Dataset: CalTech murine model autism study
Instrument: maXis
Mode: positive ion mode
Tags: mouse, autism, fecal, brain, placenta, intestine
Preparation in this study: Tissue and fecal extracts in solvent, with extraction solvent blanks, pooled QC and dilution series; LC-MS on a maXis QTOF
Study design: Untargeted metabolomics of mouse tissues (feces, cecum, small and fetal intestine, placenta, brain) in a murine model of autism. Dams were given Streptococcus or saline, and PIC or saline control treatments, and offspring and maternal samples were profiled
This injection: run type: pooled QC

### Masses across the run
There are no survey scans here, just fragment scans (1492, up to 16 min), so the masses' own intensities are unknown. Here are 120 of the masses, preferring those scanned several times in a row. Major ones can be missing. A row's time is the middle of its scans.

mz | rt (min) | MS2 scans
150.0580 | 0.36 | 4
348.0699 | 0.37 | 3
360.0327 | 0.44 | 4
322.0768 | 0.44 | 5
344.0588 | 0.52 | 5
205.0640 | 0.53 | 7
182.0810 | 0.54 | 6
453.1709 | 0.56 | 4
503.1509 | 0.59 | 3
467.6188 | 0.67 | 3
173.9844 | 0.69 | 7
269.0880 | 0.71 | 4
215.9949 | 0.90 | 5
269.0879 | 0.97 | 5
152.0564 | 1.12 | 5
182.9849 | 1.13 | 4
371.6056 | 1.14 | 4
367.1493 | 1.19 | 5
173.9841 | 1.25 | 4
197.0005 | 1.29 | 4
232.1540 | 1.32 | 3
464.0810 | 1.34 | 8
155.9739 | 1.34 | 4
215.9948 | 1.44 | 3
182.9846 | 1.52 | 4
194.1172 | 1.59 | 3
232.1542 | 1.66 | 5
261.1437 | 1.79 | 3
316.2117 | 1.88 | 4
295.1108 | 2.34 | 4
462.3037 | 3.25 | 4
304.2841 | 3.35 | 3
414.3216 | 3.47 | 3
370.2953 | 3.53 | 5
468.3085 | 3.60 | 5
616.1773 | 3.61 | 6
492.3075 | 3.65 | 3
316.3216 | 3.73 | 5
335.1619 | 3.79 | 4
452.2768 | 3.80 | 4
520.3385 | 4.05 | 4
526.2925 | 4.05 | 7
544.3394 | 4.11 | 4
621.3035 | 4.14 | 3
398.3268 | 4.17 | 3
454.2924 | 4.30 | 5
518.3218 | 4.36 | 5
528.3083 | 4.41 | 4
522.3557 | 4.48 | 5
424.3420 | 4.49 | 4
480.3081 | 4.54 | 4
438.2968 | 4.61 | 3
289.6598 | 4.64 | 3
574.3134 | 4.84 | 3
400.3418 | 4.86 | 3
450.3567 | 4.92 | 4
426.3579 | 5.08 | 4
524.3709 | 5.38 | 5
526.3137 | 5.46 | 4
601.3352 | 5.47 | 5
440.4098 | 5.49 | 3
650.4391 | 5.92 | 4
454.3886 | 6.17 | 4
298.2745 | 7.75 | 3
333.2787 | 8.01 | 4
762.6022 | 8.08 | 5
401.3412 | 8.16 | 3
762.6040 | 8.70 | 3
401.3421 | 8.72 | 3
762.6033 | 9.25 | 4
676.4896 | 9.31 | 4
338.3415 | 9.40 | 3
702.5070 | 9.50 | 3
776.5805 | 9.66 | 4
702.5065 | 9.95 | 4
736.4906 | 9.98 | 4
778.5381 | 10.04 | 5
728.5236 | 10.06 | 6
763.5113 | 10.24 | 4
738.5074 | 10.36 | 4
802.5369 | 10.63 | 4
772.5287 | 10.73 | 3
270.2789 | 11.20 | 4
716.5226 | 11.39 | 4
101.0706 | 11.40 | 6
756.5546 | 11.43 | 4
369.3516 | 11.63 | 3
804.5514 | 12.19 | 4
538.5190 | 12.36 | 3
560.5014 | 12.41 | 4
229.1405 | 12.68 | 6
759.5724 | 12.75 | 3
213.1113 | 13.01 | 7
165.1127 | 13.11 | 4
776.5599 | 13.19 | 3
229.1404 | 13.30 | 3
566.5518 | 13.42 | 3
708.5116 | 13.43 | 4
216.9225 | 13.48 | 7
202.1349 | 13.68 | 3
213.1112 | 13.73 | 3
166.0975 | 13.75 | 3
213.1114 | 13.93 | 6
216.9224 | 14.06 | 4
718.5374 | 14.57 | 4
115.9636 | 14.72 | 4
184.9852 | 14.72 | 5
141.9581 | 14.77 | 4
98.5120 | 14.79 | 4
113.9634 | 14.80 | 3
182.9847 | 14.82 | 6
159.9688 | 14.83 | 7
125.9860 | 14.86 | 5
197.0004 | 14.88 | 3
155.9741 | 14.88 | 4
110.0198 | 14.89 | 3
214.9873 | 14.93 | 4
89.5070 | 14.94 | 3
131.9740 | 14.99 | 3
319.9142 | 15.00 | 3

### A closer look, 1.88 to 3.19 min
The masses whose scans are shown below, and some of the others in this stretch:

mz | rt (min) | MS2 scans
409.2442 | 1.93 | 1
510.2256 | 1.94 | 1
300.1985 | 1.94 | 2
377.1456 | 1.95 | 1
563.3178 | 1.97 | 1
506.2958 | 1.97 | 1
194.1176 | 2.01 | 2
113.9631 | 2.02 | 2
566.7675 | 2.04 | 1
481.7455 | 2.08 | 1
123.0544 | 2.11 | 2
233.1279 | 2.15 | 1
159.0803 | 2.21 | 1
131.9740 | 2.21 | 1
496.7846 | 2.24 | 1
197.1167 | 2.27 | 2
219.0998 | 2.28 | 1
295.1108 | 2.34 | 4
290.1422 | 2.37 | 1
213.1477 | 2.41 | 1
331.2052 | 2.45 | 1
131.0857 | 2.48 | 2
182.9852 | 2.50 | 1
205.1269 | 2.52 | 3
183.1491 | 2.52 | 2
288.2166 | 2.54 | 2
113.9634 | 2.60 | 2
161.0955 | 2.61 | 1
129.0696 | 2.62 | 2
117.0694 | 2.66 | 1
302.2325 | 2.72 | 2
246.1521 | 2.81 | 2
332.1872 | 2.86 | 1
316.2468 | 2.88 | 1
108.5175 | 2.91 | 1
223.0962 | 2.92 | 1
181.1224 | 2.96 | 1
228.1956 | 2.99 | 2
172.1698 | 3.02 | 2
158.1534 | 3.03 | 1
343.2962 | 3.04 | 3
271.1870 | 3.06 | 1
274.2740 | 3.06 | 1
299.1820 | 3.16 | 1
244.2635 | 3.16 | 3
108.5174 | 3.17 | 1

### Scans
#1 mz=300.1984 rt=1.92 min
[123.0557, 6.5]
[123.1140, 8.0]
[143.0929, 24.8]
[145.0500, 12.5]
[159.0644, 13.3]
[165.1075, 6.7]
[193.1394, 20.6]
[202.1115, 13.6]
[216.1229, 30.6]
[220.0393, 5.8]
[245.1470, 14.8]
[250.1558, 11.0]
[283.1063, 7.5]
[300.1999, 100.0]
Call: Unknown.

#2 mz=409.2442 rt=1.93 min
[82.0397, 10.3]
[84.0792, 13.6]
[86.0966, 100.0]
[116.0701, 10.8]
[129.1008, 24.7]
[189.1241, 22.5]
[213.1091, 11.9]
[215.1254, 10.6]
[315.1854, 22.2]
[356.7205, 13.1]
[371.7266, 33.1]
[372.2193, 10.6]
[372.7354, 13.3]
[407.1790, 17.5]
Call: Tentative composition C20H33N4O5+. This ion alone may not settle the call.

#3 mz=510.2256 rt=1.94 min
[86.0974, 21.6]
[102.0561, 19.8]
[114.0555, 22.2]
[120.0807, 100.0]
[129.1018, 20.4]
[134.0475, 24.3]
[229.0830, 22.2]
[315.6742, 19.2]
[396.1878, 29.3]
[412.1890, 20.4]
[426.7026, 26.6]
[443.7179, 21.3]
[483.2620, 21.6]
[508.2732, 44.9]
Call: Low-mass fragments fit 120.0807 C8H10N+, 114.0555 C5H8NO2+. Often a marker: 120.0807 (phenylalanine immonium); isomers are possible.

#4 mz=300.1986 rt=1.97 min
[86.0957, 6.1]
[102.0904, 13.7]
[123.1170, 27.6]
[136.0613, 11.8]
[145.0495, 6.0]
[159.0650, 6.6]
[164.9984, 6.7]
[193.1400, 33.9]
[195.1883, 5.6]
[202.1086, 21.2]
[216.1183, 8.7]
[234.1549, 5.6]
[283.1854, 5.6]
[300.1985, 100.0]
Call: Low-mass fragments fit 123.1170 C9H15+, 86.0957 C5H12N+. Often a marker: 86.0957 (leucine or isoleucine immonium); isomers are possible.

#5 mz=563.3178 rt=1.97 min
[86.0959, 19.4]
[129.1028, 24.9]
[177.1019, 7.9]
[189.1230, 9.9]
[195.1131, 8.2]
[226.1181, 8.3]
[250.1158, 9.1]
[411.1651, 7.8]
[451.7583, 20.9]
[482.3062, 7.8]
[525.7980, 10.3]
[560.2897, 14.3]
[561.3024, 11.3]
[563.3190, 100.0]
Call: Low-mass fragments fit 129.1028 C6H13N2O+, 86.0959 C5H12N+. Often a marker: 86.0959 (leucine or isoleucine immonium); isomers are possible.

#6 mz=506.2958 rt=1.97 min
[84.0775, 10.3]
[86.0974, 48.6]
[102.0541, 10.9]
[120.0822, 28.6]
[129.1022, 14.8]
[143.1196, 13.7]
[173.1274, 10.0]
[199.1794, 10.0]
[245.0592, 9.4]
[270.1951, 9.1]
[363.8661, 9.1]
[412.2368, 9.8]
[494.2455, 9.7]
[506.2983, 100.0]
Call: Low-mass fragments fit 129.1022 C6H13N2O+, 102.0541 C4H8NO2+.

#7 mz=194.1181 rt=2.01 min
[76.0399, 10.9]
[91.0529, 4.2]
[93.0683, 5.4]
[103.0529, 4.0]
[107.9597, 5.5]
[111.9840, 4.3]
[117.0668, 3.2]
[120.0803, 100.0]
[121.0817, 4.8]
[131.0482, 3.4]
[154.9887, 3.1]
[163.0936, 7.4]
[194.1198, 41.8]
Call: [M+H]+ of C11H15NO2, probably Ethyl L-phenylalanate, CCOC(=O)C(N)Cc1ccccc1. A better scan would help confirm this.
Peak assignments:
- 120.0803 = C8H10N+ phenylalanine immonium
- 76.0399 = C2H6NO2+
Possible structures for C11H15NO2 [M+H]+ (probability):
- Ethyl L-phenylalanate, CCOC(=O)C(N)Cc1ccccc1, p=71%
- not listed, p=29%

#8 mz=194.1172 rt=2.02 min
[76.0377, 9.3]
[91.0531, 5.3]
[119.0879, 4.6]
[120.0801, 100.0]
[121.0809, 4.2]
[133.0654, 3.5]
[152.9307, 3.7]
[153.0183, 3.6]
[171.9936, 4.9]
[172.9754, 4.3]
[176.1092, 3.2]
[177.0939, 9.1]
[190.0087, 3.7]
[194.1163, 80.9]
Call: [M+H]+ of C11H15NO2, probably Ethyl L-phenylalanate, CCOC(=O)C(N)Cc1ccccc1. Class: Carboxylic acids and derivatives. A better scan would help confirm this.
Peak assignments:
- 194.1163 = precursor
- 120.0801 = C8H10N+ phenylalanine immonium
- 91.0531 = C7H7+ benzyl/tropylium
Possible structures for C11H15NO2 [M+H]+ (probability):
- Ethyl L-phenylalanate, CCOC(=O)C(N)Cc1ccccc1, p=76%
- not listed, p=24%

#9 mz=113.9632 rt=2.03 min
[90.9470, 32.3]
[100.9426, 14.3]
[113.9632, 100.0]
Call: Reads as iron adduct ion (FeC2H4NO+). A better scan would help confirm this.

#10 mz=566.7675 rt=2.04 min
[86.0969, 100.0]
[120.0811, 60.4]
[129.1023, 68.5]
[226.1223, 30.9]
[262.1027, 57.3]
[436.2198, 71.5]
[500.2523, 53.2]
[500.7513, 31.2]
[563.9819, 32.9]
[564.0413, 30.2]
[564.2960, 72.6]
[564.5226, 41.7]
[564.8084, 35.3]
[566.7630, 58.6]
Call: Low-mass fragments fit 129.1023 C6H13N2O+, 120.0811 C8H10N+, 86.0969 C5H12N+. Often a marker: 120.0811 (phenylalanine immonium), 86.0969 (leucine or isoleucine immonium); isomers are possible.

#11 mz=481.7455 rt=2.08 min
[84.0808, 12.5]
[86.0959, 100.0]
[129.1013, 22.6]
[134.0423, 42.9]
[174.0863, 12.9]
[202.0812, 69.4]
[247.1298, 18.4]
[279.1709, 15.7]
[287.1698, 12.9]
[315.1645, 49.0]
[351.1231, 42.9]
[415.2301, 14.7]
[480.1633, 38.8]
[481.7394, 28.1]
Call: Low-mass fragments fit 174.0863 C6H12N3O3+, 86.0959 C5H12N+, 84.0808 C5H10N+. Often a marker: 86.0959 (leucine or isoleucine immonium); isomers are possible.

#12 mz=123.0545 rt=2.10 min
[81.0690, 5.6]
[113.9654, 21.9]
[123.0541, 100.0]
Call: Tentative composition C6H7N2O+. A better scan would help confirm this.

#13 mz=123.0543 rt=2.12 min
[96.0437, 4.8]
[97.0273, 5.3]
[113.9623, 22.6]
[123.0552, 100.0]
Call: Tentative composition C6H7N2O+. A better scan would help confirm this.

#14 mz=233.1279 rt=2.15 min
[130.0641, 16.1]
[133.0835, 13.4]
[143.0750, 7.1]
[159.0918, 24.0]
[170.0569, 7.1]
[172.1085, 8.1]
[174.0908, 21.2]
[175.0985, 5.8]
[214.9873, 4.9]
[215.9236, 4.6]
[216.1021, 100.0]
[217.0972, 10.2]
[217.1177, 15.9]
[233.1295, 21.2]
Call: [M+H]+ of C13H16N2O2; a weak lead is Tryptophan ethyl ester, CCOC(=O)C(N)Cc1c[nH]c2ccccc12 or something close to it. A better scan would help confirm this.
Peak assignments:
- 233.1295 = precursor
- 217.0972 = C12H13N2O2+
- 216.1021 = C13H14NO2+
- 174.0908 = C11H12NO+
- 159.0918 = C10H11N2+
- 130.0641 = C9H8N+
Possible structures for C13H16N2O2 [M+H]+ (probability):
- Tryptophan ethyl ester, CCOC(=O)C(N)Cc1c[nH]c2ccccc12, p=12%
- ethyl 2-amino-3-(1H-indol-4-yl)propanoate, CCOC(=O)C(N)Cc1cccc2[nH]ccc12, p=4%
- not listed, p=84%

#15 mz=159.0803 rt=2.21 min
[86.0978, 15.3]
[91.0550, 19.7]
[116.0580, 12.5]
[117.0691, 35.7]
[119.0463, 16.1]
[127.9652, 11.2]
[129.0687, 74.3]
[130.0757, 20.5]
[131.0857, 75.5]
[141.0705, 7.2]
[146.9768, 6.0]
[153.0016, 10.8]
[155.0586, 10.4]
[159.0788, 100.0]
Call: Losses from the precursor: CO to 131.0857, CH2O to 129.0687, C2H2O to 117.0691. Low-mass fragments fit 141.0705 C11H9+, 131.0857 C10H11+, 129.0687 C10H9+, 117.0691 C9H9+.

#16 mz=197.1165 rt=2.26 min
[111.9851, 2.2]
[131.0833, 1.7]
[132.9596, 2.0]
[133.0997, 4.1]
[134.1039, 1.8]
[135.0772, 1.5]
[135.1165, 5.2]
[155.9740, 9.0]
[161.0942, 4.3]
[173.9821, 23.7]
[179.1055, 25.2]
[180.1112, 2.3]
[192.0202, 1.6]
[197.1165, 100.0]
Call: Composition C11H17O3+; not identified further. A better scan would help confirm this.

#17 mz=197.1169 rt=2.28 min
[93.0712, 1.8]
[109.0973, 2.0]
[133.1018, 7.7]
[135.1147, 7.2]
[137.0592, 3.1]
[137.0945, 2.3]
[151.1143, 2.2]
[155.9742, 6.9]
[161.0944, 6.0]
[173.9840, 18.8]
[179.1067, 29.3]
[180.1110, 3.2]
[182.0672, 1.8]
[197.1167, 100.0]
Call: Composition C11H17O3+; not identified further. A better scan would help confirm this.

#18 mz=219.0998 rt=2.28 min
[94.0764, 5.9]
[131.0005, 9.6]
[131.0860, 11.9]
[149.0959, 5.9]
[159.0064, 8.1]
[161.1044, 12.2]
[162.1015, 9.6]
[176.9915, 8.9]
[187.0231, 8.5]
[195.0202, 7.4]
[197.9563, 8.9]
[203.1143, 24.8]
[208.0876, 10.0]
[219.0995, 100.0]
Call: Tentative composition C11H16NaO3+. A better scan would help confirm this.

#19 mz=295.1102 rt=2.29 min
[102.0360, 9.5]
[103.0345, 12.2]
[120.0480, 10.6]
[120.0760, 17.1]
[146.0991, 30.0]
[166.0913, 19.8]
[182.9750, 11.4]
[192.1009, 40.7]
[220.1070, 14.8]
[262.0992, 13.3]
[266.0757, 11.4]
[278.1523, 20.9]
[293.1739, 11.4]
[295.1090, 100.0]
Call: Composition C14H19N2O3S+; not identified further. A better scan would help confirm this.

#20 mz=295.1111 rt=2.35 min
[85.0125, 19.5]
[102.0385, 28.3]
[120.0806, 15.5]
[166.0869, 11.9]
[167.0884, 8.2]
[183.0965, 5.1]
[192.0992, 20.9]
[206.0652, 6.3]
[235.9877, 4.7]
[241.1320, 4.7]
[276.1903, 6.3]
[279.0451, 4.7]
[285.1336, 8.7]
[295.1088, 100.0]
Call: Tentative composition C14H19N2O3S+. A better scan would help confirm this.

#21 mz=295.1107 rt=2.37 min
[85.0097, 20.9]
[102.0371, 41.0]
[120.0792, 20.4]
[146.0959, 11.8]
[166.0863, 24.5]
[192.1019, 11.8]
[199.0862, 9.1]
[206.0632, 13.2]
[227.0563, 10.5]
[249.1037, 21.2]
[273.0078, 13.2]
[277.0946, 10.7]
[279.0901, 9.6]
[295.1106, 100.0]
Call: Likely formula C14H18N2O3S ([M+H]+, ion C14H19N2O3S+).
Peak assignments:
- 295.1106 = precursor
- 279.0901 = C14H17NO3S+•
- 249.1037 = C13H17N2OS+
- 206.0632 = C11H12NOS+
- 199.0862 = C12H11N2O+
- 192.1019 = C11H14NO2+
- 166.0863 = C9H12NO2+
- 146.0959 = C10H12N+
- 102.0371 = C4H8NS+
- 85.0097 = C4H5S+

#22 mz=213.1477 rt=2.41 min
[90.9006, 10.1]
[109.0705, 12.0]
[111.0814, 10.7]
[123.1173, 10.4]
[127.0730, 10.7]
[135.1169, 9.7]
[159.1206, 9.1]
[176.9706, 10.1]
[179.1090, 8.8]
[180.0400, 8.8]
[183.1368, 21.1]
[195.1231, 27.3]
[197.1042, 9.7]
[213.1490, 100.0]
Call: Composition C12H21O3+; not identified further. A better scan would help confirm this.

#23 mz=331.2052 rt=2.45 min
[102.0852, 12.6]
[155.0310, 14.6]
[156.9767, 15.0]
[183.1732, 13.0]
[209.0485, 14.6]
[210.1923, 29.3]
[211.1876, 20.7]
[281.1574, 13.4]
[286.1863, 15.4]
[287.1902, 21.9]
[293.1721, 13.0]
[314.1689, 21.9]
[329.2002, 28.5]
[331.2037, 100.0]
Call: Composition C16H31N2O3S+; not identified further. A better scan would help confirm this.

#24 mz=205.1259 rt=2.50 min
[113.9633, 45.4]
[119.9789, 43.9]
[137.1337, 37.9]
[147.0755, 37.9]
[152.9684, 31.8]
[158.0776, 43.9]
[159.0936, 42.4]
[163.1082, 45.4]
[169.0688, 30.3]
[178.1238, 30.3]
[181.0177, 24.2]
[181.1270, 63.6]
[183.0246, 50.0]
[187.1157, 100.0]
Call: Losses from the precursor: H2O to 187.1157.

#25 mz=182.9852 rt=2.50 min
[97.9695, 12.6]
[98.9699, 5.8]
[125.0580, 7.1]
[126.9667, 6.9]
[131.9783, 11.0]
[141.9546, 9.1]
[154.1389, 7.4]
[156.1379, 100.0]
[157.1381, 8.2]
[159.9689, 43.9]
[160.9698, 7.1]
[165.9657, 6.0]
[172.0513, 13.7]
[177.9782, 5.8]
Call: Likely inorganic or metal-containing ion. A better scan would help confirm this.

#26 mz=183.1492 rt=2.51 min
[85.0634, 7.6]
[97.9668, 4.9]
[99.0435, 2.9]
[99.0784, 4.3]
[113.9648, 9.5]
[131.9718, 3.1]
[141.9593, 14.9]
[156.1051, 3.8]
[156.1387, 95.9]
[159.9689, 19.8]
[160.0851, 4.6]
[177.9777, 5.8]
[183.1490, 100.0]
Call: Likely formula C10H18N2O ([M+H]+, ion C10H19N2O+).
Peak assignments:
- 183.1490 = precursor
- 156.1387 = C9H18NO+

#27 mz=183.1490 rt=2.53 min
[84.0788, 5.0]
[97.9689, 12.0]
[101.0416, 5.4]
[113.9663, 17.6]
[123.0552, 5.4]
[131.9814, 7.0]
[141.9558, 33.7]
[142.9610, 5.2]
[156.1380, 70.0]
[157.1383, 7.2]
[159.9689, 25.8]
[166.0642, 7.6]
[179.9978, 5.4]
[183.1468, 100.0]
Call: Losses from the precursor: HCN to 156.1380.

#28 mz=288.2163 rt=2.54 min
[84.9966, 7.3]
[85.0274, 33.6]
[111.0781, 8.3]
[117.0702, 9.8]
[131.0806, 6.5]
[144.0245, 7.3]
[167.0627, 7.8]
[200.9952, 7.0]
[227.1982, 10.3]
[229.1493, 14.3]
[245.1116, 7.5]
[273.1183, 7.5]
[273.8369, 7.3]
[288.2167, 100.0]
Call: Composition C15H30NO4+; not identified further.

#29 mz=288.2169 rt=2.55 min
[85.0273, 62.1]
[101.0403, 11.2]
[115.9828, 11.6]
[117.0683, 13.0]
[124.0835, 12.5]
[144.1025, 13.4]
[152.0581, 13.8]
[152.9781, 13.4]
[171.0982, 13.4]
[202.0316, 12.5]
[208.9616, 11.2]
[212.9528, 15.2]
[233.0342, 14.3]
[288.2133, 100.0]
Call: Low-mass fragments fit 144.1025 C7H14NO2+, 85.0273 C4H5O2+.

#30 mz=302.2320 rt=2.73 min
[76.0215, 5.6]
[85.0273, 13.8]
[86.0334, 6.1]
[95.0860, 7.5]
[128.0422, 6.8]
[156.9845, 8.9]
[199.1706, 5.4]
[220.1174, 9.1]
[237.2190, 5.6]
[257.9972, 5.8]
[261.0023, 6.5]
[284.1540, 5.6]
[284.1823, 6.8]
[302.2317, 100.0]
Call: Tentative composition C16H32NO4+. A better scan would help confirm this.

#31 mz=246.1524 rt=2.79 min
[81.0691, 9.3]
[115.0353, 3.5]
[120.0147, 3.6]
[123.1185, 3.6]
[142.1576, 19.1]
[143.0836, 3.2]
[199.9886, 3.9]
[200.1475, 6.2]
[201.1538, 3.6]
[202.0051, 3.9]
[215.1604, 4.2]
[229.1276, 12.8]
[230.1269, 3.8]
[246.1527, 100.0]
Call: Tentative composition C12H24NO2S+. A better scan would help confirm this.

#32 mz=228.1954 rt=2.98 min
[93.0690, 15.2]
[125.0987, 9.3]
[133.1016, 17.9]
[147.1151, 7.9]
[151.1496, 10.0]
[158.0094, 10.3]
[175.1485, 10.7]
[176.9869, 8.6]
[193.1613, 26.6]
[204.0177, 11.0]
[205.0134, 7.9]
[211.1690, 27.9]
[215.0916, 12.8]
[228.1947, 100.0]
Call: Composition C13H26NO2+; not identified further.

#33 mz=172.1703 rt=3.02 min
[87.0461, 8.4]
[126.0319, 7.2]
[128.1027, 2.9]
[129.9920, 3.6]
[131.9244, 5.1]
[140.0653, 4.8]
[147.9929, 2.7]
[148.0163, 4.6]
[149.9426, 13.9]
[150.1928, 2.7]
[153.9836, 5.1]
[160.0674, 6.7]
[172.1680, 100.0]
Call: Tentative composition C10H22NO+. A better scan would help confirm this.

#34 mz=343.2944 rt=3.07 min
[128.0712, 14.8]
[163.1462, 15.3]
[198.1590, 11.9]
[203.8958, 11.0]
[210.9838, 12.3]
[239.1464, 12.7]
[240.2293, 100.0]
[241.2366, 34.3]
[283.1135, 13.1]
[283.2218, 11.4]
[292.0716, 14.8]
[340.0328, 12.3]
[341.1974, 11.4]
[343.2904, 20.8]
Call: Tentative composition C19H39N2O3+. Some main peaks are unassigned, so the spectrum may be mixed.

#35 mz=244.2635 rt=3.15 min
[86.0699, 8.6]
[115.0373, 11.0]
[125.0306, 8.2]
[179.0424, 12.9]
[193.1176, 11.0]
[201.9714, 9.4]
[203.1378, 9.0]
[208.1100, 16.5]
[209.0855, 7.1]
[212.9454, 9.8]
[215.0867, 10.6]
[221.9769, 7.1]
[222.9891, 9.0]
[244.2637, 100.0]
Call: Tentative composition C15H34NO+. A better scan would help confirm this.

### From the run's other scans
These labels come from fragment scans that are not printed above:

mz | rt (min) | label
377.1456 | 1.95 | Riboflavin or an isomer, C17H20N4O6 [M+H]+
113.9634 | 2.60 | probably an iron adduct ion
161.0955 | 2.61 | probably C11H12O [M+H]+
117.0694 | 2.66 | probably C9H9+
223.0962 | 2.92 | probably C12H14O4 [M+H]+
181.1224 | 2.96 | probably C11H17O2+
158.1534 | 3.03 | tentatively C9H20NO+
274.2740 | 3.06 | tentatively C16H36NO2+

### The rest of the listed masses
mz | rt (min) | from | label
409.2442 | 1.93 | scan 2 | tentatively C20H33N4O5+
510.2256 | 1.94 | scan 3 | no label
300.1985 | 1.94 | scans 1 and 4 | no label
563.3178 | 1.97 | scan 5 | no label
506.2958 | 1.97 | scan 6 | no label
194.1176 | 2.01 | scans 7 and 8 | likely Ethyl L-phenylalanate, C11H15NO2 [M+H]+
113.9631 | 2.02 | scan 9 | probably an iron adduct ion
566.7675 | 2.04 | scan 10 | no label
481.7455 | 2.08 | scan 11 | no label
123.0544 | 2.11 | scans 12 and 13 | tentatively C6H7N2O+
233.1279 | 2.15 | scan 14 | tentatively Tryptophan ethyl ester or an isomer, C13H16N2O2 [M+H]+
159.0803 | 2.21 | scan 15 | no label
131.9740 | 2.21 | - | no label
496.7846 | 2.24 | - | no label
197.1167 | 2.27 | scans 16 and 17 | probably C11H17O3+
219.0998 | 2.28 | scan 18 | tentatively C11H16NaO3+
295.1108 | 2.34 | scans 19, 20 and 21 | probably C14H18N2O3S [M+H]+
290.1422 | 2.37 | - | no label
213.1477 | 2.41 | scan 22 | probably C12H21O3+
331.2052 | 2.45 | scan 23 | probably C16H31N2O3S+
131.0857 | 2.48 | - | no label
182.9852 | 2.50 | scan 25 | probably an inorganic or metal-containing ion
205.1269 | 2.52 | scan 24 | no label
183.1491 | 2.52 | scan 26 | probably C10H18N2O [M+H]+
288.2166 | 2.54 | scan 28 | probably C15H30NO4+
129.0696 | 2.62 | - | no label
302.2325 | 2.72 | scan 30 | tentatively C16H32NO4+
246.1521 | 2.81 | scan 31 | tentatively C12H24NO2S+
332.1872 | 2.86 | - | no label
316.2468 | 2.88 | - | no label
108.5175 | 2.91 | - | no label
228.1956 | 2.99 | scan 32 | probably C13H26NO2+
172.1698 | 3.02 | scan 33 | tentatively C10H22NO+
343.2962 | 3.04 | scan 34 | tentatively C19H39N2O3+ (the spectrum may be mixed)
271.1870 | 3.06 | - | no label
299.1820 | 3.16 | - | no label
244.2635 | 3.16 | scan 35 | tentatively C15H34NO+
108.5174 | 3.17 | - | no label